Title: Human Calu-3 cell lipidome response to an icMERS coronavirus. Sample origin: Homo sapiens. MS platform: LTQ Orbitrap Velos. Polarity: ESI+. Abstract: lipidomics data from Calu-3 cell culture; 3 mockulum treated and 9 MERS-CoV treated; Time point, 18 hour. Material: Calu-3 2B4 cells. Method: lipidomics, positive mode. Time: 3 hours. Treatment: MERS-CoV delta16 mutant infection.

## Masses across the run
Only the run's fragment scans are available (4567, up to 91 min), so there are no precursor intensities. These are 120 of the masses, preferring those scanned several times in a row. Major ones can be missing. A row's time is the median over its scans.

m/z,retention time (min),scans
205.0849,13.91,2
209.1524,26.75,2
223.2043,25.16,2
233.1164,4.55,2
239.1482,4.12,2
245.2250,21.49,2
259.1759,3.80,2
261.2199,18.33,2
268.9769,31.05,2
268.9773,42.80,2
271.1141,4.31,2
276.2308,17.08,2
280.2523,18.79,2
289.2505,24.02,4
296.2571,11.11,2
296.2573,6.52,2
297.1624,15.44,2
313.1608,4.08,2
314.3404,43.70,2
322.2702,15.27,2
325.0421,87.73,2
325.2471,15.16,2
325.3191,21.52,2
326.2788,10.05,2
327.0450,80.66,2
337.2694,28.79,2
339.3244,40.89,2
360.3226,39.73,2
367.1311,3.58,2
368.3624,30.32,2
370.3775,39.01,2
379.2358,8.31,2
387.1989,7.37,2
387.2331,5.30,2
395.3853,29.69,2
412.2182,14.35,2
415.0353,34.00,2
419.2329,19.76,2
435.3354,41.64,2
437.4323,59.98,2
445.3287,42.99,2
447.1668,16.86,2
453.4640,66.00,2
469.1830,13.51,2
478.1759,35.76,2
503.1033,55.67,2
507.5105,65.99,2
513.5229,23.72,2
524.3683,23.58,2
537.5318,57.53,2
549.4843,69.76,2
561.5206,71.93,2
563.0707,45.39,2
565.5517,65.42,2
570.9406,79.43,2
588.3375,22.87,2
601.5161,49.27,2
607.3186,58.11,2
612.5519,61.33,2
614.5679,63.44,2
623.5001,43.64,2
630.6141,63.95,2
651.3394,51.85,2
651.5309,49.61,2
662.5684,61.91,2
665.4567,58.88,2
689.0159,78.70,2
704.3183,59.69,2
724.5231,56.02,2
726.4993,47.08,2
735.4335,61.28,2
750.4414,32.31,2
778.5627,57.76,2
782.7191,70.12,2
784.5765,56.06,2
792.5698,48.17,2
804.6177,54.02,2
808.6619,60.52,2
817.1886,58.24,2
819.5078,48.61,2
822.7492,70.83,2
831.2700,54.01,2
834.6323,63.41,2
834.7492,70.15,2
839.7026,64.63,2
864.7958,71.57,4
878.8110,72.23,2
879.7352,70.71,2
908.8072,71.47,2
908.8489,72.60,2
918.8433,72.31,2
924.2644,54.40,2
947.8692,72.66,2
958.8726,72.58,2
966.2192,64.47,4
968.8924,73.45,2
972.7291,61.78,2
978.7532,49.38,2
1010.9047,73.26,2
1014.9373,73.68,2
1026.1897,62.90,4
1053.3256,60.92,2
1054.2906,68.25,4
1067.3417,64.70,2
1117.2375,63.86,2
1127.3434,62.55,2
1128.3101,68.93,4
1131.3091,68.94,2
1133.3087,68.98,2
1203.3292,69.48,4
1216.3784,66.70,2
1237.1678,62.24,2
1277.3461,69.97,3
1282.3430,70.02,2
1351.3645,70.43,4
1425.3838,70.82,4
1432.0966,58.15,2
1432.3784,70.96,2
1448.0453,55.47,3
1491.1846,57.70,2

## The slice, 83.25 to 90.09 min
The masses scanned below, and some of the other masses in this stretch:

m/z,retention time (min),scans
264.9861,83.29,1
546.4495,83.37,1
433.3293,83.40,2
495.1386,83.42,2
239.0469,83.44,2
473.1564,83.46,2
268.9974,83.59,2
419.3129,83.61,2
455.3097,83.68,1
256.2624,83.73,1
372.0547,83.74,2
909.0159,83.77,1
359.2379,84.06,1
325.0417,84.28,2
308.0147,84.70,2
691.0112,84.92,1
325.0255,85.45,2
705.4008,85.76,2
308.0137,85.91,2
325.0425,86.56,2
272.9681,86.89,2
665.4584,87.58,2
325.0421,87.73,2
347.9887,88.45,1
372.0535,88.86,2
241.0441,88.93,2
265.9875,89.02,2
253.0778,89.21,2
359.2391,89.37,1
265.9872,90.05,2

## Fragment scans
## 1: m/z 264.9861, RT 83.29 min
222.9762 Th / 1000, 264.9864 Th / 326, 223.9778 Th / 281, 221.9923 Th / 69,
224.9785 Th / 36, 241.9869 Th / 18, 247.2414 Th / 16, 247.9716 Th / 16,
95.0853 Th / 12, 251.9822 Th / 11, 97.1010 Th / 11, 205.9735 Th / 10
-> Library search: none. Ranked ion formulas (unconfirmed): C4H11O9P2+, score 0.14. Mass differences fit C2H2O to 222.9762.

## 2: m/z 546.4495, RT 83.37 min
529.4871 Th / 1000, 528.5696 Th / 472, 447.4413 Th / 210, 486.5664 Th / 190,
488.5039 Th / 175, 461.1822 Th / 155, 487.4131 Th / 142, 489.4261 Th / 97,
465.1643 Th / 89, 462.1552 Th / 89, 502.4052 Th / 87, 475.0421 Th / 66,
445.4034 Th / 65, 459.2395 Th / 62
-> Tentative composition C34H60NO4+. A better scan would help confirm this.

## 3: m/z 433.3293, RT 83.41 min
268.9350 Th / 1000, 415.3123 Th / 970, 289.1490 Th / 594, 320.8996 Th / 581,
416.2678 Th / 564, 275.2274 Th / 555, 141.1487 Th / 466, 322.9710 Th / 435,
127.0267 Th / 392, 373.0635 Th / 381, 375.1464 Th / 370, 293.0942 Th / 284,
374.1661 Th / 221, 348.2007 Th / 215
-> Ion formula C27H45O4+; adduct and structure open. A better scan would help confirm this. Some main peaks are unassigned, so the spectrum may be mixed.

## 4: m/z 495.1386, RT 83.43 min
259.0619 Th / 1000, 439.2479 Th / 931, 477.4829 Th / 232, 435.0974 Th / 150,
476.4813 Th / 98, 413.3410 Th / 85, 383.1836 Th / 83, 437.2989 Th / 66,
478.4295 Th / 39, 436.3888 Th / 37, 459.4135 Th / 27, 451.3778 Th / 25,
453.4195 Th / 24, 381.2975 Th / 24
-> Tentative composition C23H25ClN4NaO5+. Another ion of the same compound would help confirm this.

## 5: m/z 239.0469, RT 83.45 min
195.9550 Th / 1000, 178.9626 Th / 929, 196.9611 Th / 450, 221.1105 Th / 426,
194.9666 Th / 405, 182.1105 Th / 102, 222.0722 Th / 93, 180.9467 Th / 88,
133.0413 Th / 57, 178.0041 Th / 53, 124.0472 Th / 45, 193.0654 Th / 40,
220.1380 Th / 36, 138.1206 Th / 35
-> Reads as inorganic or metal-containing ion. A better scan would help confirm this. (p = 0.78)

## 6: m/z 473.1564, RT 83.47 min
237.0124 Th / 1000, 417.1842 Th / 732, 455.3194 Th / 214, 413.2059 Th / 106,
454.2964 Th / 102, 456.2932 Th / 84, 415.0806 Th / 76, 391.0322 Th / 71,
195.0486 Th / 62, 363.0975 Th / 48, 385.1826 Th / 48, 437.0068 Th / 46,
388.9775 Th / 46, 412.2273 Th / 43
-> Tentative composition C23H26ClN4O5+. A better scan would help confirm this.

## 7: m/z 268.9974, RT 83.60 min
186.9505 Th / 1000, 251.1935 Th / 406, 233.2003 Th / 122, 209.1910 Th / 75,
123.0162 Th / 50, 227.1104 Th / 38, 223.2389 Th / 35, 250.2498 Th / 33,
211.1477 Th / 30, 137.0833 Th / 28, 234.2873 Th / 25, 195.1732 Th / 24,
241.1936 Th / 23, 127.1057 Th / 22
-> Probably not a sample metabolite as such: salt cluster ion, C6H9O6Na4+. A better scan would help confirm this. (p = 0.95)

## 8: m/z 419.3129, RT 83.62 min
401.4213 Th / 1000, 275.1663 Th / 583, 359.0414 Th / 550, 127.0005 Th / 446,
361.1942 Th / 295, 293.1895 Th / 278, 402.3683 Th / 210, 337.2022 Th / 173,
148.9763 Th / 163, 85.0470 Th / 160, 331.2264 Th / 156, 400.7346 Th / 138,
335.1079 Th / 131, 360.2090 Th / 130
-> Ion formula C26H43O4+; adduct and structure open. A better scan would help confirm this. Some main peaks are unassigned, so the spectrum may be mixed.

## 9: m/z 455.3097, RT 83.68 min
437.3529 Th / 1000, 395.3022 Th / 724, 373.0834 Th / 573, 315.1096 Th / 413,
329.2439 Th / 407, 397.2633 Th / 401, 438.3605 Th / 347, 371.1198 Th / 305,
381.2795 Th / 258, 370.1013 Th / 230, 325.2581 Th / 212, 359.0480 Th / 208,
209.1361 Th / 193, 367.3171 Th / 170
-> Tentative composition C27H44NaO4+. A better scan would help confirm this.

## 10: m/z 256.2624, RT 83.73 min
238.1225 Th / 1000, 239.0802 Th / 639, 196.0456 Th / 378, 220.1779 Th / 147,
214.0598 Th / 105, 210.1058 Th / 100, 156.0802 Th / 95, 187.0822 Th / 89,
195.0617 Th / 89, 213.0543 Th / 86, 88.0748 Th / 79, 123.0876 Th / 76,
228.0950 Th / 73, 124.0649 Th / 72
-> Tentative composition C16H34NO+. A better scan would help confirm this. Some main peaks are unassigned, so the spectrum may be mixed.

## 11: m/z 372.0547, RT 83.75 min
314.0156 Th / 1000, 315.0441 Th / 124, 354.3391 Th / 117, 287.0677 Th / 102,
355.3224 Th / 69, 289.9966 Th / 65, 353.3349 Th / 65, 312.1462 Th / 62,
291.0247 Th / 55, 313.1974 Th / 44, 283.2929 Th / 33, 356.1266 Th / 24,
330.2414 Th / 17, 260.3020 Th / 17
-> Reads as inorganic or metal-containing ion. A better scan would help confirm this. (p = 0.77)

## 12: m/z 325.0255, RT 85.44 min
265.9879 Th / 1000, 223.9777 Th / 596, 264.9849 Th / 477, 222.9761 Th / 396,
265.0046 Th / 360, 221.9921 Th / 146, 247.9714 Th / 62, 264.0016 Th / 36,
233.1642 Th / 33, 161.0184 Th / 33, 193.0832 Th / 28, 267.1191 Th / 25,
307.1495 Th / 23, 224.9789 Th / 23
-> Reads as metal adduct ion. (p = 0.52)

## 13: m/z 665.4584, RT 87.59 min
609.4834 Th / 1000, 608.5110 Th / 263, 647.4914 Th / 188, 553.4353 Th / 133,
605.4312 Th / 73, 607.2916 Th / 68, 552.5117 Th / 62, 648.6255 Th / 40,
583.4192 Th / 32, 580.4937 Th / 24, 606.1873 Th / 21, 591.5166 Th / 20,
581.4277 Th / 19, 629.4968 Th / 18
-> Tentative composition C42H64O4P+. The selected precursor is its M+2 isotope peak.

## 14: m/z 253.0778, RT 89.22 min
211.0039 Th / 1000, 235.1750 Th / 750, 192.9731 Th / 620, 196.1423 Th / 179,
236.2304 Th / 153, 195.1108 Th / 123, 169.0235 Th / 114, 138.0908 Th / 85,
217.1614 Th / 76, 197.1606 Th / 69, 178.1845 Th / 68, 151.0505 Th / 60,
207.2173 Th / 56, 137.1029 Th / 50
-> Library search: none. No confident formula.

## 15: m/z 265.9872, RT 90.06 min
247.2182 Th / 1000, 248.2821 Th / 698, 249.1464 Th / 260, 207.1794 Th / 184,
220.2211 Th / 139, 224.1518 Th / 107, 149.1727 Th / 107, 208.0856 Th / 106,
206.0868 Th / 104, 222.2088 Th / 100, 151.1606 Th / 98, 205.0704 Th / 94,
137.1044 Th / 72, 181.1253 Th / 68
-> Reads as inorganic or metal-containing ion. A better scan would help confirm this. (p = 0.78)

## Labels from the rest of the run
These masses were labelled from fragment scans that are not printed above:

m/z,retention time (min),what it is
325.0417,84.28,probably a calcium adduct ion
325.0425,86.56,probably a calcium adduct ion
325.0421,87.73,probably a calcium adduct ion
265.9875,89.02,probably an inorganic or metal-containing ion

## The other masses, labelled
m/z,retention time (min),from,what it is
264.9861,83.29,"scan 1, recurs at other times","no label (perhaps background, or a peak's tail)"
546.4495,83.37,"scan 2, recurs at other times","tentatively C34H60NO4+ (perhaps background, or a peak's tail)"
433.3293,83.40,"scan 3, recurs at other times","probably C27H45O4+ (the spectrum may be mixed) (perhaps background, or a peak's tail)"
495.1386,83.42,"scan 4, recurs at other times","tentatively C23H25ClN4NaO5+ (perhaps background, or a peak's tail)"
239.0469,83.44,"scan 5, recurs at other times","probably an inorganic or metal-containing ion (perhaps background, or a peak's tail)"
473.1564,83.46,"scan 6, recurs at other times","tentatively C23H26ClN4O5+ (perhaps background, or a peak's tail)"
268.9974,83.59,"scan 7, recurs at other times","probably a salt cluster ion (perhaps background, or a peak's tail)"
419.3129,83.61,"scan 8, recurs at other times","probably C26H43O4+ (the spectrum may be mixed) (perhaps background, or a peak's tail)"
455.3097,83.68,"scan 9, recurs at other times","tentatively C27H44NaO4+ (perhaps background, or a peak's tail)"
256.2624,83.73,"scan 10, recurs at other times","tentatively C16H34NO+ (the spectrum may be mixed) (perhaps background, or a peak's tail)"
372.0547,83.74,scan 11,probably an inorganic or metal-containing ion
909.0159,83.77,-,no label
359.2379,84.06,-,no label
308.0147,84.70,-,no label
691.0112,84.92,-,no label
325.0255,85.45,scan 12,probably a metal adduct ion
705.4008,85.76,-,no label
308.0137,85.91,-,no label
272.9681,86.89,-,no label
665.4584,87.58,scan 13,perhaps an isotope peak of C42H64O4P+
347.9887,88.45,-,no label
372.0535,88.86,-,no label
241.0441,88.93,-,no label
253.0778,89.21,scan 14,no label
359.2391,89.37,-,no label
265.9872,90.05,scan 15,probably an inorganic or metal-containing ion